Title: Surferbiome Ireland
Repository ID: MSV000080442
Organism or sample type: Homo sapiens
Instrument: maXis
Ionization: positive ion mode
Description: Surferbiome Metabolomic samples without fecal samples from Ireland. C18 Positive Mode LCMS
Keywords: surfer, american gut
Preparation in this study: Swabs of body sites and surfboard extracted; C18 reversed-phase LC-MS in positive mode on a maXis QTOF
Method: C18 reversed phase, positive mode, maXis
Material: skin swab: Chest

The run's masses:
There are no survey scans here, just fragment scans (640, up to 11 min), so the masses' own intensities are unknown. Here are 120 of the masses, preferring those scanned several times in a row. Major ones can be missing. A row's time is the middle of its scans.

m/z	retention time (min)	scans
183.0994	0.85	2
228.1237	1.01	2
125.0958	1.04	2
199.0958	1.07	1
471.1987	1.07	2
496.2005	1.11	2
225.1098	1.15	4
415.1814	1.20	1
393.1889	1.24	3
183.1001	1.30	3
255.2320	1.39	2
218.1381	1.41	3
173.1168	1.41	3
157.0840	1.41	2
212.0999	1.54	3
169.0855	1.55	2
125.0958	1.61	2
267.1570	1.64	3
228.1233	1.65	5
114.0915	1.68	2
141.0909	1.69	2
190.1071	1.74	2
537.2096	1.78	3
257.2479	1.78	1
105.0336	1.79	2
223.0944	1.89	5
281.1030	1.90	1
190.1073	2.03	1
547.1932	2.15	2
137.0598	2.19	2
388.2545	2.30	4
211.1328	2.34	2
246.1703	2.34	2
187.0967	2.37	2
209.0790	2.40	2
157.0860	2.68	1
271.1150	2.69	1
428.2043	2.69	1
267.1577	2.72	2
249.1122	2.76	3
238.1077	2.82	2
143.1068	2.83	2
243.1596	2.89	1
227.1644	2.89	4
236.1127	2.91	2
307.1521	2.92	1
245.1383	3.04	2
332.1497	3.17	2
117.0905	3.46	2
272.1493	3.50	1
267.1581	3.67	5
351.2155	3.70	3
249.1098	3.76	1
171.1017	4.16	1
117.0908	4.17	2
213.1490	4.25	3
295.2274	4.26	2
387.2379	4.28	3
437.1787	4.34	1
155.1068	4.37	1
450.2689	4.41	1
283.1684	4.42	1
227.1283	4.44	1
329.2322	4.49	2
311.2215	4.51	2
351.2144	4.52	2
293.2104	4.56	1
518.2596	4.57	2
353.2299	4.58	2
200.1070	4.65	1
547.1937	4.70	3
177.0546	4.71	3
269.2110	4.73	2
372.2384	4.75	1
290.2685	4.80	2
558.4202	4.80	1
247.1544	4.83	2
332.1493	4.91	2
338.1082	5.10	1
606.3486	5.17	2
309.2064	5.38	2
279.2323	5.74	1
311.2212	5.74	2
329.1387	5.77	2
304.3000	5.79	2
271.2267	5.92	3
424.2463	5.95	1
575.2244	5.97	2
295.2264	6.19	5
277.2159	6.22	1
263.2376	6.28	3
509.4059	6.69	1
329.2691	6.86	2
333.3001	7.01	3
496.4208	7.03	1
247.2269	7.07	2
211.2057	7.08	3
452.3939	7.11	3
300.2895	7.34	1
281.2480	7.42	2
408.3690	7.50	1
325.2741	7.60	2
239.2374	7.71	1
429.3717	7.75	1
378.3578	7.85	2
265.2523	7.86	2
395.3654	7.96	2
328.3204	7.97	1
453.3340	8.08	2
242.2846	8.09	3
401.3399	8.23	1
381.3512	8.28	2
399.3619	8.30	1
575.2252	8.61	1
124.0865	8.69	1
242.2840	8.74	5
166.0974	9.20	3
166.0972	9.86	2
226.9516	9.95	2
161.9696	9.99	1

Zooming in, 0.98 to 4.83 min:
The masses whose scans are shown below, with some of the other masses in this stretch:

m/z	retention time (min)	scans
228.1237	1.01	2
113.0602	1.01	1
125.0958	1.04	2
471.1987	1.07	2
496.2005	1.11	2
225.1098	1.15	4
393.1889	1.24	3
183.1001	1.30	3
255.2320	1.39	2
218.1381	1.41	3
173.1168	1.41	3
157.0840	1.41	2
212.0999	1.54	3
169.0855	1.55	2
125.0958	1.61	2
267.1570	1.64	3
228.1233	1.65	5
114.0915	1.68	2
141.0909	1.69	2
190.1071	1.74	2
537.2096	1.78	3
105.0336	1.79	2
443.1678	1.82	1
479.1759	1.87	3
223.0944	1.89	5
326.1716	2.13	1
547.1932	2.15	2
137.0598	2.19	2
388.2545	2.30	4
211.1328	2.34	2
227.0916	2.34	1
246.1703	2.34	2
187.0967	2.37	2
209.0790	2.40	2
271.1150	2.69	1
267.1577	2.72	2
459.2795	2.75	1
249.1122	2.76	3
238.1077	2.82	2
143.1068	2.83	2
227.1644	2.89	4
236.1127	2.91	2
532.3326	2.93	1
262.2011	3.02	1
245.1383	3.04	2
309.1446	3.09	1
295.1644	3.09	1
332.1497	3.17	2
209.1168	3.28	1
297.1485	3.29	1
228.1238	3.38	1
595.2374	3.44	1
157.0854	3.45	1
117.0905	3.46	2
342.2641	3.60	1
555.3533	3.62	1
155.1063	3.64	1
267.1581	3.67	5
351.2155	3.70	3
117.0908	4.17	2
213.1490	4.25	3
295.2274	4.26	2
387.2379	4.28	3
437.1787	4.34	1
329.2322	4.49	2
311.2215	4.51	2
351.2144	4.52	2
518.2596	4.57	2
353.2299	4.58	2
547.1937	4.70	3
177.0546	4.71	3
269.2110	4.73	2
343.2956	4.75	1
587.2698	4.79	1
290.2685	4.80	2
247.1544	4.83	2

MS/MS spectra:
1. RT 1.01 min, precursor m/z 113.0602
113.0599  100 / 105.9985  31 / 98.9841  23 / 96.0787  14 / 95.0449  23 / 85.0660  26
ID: Likely formula C6H8O2 ([M+H]+, ion C6H9O2+).

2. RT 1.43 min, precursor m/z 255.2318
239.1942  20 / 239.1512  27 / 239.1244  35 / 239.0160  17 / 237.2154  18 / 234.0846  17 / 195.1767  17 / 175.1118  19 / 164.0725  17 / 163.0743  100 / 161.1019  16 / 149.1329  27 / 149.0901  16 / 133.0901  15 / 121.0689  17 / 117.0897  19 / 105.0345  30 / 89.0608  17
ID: Best ion formula, uncertain: C16H31O2+. Much of the strong signal is not assigned to this ion.

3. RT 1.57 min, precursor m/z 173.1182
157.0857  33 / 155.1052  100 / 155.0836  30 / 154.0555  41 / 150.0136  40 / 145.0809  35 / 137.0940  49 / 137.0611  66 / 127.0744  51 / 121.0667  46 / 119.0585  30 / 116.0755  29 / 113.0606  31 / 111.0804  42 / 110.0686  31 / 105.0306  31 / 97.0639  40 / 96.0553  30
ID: Likely formula C9H16O3 ([M+H]+, ion C9H17O3+).

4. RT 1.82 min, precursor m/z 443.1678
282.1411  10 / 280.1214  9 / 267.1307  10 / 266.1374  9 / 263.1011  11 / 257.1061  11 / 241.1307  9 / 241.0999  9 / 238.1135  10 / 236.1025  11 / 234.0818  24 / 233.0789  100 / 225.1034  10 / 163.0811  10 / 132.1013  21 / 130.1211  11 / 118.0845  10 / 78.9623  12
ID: Best ion formula, uncertain: C22H28NaO8+. A better scan would help confirm this. Much of the strong signal is not assigned to this ion.

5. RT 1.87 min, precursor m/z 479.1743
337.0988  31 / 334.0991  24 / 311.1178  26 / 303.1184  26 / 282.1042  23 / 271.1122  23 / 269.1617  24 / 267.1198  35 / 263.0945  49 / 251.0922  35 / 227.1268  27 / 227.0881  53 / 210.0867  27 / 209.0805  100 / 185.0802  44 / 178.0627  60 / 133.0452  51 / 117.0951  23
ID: Best ion formula, uncertain: C20H31O13+. Much of the strong signal is not assigned to this ion.

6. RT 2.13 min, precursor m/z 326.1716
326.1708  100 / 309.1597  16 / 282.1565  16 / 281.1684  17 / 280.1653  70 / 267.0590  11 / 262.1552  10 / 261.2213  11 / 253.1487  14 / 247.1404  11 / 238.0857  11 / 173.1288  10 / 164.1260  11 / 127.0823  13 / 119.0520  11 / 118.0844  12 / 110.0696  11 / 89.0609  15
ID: Precursor loses CH2O2 to 280.1653, CH2O2 + H2O to 262.1552. Ranked ion formulas (unconfirmed): C15H24N3O5+, score 0.19.

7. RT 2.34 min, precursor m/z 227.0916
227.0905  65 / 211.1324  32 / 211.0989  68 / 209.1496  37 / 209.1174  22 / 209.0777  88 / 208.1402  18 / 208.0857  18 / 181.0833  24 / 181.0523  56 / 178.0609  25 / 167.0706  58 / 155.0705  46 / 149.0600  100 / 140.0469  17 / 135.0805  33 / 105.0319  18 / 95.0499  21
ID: The ion is C11H15O5+.

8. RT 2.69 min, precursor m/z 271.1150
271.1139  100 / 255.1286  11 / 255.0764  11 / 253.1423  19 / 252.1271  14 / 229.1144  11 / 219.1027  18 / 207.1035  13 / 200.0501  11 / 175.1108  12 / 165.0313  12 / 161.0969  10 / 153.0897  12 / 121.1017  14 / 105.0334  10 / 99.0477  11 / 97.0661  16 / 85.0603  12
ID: The ion is C11H20NaO6+. This ion alone may not settle the call.

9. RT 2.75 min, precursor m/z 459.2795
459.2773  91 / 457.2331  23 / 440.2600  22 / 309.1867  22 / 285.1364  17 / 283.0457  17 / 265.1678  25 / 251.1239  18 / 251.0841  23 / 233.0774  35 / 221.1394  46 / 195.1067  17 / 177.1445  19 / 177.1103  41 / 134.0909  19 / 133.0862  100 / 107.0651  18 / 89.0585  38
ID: Low-mass fragments fit 133.0862 C6H13O3+.

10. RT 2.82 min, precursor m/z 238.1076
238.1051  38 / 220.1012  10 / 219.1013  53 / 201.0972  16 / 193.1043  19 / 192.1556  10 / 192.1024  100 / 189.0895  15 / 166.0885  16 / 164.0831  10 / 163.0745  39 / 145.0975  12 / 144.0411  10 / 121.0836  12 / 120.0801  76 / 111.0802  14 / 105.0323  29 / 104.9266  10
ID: Tentatively N-lactoyl-phenylalanine, CC(O)C(=O)NC(Cc1ccccc1)C(=O)O or a related isomer (C12H15NO4, [M+H]+). Confidence 0.57. Class: Carboxylic acids and derivatives.
Chance of each structure for C12H15NO4 [M+H]+: 0.43 N-lactoyl-phenylalanine, CC(O)C(=O)NC(Cc1ccccc1)C(=O)O | 0.04 2-[(2-methoxyacetyl)amino]-3-phenylpropanoic acid, COCC(=O)NC(Cc1ccccc1)C(=O)O | 0.53 something else
Peak formulas, by exact mass: 111.0802: C7H11O+ | 120.0801: C8H10N+ | 163.0745: C10H11O2+ | 164.0831: C10H12O2+• | 192.1024: C11H14NO2+ | 238.1051: C12H16NO4+ precursor

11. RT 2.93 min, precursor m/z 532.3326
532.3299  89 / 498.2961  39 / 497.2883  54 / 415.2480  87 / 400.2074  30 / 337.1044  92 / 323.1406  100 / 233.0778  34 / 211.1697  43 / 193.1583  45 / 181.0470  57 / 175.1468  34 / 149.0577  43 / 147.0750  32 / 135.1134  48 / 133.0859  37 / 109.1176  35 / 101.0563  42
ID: Unknown.

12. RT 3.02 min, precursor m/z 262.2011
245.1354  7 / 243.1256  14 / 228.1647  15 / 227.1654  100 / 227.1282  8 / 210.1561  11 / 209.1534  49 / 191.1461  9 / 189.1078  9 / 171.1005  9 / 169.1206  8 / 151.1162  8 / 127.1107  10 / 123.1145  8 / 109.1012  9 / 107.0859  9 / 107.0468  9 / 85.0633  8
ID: Likely formula C13H24O4 ([M+NH4]+, ion C13H28NO4+). A better scan would help confirm this. Confidence 0.90.
Peak formulas, by exact mass: 107.0859: C8H11+ | 109.1012: C8H13+ | 127.1107: C8H15O+ | 209.1534: C13H21O2+ | 227.1654: C13H23O3+

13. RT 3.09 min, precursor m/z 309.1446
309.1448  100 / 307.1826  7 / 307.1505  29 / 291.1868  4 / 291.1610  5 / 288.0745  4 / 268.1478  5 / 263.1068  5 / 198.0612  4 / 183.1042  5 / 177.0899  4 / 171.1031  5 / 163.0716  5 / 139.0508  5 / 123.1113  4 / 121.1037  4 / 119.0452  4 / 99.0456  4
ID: Best ion formula, uncertain: C15H21N2O5+. A better scan would help confirm this.

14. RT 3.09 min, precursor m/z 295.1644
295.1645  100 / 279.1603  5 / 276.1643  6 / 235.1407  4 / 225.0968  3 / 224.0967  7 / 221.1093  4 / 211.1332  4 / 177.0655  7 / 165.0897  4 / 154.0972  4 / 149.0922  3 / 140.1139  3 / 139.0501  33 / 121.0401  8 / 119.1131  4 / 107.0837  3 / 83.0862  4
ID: Best ion formula, uncertain: C15H23N2O4+. A better scan would help confirm this. Confidence 0.54.
Peak formulas, by exact mass: 83.0862: C6H11+ | 121.0401: C6H5N2O+ | 139.0501: C6H7N2O2+ | 149.0922: C5H13N2O3+ | 177.0655: C9H9N2O2+ | 211.1332: C12H19O3+ | 295.1645: C15H23N2O4+ precursor

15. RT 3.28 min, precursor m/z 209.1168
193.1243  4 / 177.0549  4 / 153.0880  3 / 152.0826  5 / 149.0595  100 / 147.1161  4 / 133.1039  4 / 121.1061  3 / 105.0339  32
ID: The ion is C12H17O3+. A better scan would help confirm this. Confidence 0.96.
Peak formulas, by exact mass: 105.0339: C7H5O+ | 147.1161: C11H15+ | 149.0595: C9H9O2+

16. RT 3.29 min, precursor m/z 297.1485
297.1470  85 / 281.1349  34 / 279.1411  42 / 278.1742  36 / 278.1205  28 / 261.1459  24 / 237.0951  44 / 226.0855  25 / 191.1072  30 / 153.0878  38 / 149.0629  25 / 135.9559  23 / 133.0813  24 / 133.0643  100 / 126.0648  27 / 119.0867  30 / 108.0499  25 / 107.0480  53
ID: Best ion formula, uncertain: C19H21O3+. Much of the strong signal is not assigned to this ion.

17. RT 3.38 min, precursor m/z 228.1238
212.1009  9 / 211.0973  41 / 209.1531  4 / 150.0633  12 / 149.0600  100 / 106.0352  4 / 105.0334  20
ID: Likely 2-(2-Hydroxyethoxy)ethyl benzoate, O=C(OCCOCCO)c1ccccc1 (C11H14O4, [M+NH4]+). Confidence 0.80. Class: Benzene and substituted derivatives.
Chance of each structure for C11H14O4 [M+NH4]+: 0.80 2-(2-Hydroxyethoxy)ethyl benzoate, O=C(OCCOCCO)c1ccccc1 | 0.20 something else
Peak formulas, by exact mass: 105.0334: C7H5O+ benzoyl | 149.0600: C9H9O2+ (*CCOC(=O)c1ccccc1) | 211.0973: C11H15O4+

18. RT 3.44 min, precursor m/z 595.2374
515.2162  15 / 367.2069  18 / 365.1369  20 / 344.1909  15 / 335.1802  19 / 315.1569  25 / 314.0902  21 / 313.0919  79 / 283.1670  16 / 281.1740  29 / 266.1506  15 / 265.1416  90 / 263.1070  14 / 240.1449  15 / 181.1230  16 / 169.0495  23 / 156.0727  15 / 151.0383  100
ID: Best ion formula, uncertain: C29H39O13+. A better scan would help confirm this.

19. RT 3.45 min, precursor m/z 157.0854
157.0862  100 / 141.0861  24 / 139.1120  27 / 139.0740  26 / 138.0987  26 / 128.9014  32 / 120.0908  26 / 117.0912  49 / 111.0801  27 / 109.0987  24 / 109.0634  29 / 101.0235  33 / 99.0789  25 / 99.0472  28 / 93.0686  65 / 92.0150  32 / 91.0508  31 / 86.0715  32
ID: Best ion formula, uncertain: C8H13O3+. A better scan would help confirm this.

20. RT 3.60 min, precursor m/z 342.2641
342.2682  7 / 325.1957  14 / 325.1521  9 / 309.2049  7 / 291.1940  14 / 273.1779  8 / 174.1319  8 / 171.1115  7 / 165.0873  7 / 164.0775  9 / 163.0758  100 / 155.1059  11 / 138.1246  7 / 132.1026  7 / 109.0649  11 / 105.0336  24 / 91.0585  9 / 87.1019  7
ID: Best ion formula, uncertain: C19H36NO4+. Confidence 0.80.
Peak formulas, by exact mass: 105.0336: C7H5O+ | 109.0649: C7H9O+ | 132.1026: C6H14NO2+ | 155.1059: C9H15O2+ | 163.0758: C10H11O2+

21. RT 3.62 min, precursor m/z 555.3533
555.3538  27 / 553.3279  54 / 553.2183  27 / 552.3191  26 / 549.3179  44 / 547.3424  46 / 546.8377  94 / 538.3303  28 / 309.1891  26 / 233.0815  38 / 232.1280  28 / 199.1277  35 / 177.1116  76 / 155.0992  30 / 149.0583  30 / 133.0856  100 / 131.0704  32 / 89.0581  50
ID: Best ion formula, uncertain: C26H47N6O7+. The call may need more than this one scan. Confidence 0.54.
Peak formulas, by exact mass: 131.0704: C6H11O3+ | 149.0583: C7H7N3O+• | 555.3538: C26H47N6O7+ precursor

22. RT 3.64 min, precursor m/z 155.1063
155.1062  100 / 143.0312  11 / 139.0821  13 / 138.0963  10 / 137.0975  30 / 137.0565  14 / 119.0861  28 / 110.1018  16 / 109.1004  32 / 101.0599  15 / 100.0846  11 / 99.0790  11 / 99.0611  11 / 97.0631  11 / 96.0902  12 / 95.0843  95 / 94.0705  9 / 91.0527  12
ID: The ion is C9H15O2+. A better scan would help confirm this.

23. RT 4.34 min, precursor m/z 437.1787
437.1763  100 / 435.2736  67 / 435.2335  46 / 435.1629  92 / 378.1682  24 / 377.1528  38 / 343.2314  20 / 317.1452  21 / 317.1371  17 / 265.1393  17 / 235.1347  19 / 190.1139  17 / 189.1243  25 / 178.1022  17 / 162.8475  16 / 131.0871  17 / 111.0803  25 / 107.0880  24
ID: Best ion formula, uncertain: C20H30NaO9+. A better scan would help confirm this.

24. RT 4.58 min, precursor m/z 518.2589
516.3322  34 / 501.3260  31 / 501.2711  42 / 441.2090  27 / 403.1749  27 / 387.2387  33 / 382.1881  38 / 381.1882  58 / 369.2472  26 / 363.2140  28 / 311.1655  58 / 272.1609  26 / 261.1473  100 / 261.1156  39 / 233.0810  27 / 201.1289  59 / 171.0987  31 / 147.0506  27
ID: No confident match or formula.

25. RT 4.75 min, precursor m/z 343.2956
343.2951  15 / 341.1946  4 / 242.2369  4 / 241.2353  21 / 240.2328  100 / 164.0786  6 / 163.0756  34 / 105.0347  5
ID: The ion is C19H39N2O3+. Confidence 0.98. Class: Carboxylic acids and derivatives. A better scan would help confirm this.
Peak formulas, by exact mass: 163.0756: C10H11O2+ | 240.2328: C15H30NO+ | 343.2951: C19H39N2O3+ precursor

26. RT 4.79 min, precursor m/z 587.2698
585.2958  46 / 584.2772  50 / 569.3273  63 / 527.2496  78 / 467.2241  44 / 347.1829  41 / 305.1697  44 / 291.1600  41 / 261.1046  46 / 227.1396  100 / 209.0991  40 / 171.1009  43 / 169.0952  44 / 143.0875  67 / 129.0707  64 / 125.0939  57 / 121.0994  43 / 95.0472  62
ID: Best ion formula, uncertain: C28H43O13+. This ion alone may not settle the call. Much of the strong signal is not assigned to this ion.

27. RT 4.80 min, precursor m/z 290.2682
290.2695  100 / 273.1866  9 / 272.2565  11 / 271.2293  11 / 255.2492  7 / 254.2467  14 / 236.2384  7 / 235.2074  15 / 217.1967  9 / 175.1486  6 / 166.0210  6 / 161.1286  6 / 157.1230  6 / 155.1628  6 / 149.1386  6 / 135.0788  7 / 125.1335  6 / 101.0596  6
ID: Best ion formula, uncertain: C16H36NO3+. A better scan would help confirm this.

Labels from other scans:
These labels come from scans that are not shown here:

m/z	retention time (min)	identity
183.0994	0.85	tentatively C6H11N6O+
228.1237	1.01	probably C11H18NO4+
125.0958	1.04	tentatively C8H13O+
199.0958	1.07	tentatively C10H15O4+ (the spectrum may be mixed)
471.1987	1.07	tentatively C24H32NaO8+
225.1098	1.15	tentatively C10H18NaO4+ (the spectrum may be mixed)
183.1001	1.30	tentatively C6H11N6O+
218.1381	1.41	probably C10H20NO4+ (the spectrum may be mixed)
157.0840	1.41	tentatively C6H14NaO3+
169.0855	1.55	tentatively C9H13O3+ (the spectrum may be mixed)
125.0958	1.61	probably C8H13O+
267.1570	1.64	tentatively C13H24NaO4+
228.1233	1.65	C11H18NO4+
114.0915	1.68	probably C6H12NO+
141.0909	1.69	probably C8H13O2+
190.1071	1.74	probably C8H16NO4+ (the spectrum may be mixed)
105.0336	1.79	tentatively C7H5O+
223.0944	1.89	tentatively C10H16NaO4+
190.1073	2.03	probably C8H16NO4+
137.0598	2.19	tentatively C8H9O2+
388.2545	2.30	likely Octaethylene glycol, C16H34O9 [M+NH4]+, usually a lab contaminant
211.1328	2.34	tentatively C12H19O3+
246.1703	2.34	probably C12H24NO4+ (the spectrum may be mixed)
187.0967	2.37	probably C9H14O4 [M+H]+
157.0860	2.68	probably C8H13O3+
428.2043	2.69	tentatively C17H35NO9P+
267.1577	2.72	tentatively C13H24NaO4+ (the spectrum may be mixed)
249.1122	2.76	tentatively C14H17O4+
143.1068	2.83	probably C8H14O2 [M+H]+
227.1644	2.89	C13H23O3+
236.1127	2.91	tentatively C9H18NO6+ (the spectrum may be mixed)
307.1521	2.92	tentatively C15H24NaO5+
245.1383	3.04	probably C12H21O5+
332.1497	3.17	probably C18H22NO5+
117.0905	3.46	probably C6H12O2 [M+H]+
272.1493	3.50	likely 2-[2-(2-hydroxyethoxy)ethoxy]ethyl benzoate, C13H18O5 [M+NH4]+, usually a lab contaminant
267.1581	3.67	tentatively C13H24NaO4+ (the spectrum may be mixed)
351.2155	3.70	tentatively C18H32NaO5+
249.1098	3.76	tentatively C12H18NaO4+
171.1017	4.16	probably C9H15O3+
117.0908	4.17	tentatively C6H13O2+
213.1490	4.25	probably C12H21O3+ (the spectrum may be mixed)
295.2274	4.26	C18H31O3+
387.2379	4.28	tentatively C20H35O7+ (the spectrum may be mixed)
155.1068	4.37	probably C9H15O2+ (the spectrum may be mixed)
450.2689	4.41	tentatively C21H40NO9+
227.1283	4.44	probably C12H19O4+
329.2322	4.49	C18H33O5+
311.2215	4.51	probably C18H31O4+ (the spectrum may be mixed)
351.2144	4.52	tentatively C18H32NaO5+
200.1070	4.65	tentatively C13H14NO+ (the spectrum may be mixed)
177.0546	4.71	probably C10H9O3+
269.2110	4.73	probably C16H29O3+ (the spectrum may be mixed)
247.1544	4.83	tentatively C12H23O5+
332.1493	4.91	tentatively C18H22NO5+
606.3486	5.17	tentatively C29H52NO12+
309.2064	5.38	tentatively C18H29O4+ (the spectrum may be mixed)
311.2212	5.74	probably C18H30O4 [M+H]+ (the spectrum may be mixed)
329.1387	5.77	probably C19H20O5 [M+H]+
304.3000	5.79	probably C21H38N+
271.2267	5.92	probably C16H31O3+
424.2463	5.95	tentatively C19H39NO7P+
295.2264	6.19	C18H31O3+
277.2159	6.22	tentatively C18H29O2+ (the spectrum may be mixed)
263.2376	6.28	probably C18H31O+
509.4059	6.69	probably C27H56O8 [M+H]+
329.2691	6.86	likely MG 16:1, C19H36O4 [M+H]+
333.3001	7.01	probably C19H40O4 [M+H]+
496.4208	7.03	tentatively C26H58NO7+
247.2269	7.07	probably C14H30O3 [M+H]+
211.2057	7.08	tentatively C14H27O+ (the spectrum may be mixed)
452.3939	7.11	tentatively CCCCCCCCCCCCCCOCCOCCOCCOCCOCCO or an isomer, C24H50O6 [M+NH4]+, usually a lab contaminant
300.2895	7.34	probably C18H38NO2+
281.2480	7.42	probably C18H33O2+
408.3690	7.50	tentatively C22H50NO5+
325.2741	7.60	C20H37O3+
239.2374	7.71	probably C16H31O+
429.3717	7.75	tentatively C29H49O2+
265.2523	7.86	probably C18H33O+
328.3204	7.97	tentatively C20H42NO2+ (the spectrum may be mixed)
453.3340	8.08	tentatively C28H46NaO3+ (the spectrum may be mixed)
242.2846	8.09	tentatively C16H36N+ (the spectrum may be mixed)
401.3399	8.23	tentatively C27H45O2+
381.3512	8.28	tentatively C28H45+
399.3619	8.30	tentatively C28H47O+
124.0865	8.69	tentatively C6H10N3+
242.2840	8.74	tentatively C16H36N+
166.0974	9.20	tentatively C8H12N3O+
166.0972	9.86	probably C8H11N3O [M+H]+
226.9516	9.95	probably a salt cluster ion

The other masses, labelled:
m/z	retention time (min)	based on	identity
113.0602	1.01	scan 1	probably C6H8O2 [M+H]+
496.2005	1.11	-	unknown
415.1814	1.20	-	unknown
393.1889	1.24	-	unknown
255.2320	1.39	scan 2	tentatively C16H31O2+ (the spectrum may be mixed)
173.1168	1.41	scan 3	probably C9H16O3 [M+H]+
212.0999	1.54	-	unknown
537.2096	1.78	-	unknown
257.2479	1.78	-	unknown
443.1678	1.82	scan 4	tentatively C22H28NaO8+ (the spectrum may be mixed)
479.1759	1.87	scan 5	tentatively C20H31O13+ (the spectrum may be mixed)
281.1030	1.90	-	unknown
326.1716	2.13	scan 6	unknown
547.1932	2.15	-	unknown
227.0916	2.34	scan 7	probably C11H15O5+
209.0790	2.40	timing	probably [M+Na]+ of the molecule that gives 187.0967 (C9H14O4)
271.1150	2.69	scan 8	probably C11H20NaO6+
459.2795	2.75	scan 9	unknown
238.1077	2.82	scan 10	tentatively N-lactoyl-phenylalanine or an isomer, C12H15NO4 [M+H]+
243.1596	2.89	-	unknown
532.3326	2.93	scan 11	unknown
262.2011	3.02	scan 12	probably C13H24O4 [M+NH4]+
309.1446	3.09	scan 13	tentatively C15H21N2O5+
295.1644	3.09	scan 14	tentatively C15H23N2O4+
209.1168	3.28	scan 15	probably C12H17O3+
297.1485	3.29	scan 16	tentatively C19H21O3+ (the spectrum may be mixed)
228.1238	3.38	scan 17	likely 2-(2-Hydroxyethoxy)ethyl benzoate, C11H14O4 [M+NH4]+, usually a lab contaminant
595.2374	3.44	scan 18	tentatively C29H39O13+
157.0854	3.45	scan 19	tentatively C8H13O3+
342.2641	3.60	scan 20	tentatively C19H36NO4+
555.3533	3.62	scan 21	tentatively C26H47N6O7+
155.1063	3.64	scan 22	probably C9H15O2+
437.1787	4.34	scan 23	tentatively C20H30NaO9+
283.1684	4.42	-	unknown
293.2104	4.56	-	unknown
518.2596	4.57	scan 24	unknown
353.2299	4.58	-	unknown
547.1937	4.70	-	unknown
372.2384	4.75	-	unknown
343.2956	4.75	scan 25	probably C19H39N2O3+
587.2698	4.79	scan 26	tentatively C28H43O13+ (the spectrum may be mixed)
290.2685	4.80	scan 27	tentatively C16H36NO3+
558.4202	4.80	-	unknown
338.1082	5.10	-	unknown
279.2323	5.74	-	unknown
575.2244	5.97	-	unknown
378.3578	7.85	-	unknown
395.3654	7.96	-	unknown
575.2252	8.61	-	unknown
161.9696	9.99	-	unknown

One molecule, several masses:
- At 2.37 min, 2 masses probably come from one molecule, C9H14O4: 187.0967 [M+H]+ and 209.0790 [M+Na]+.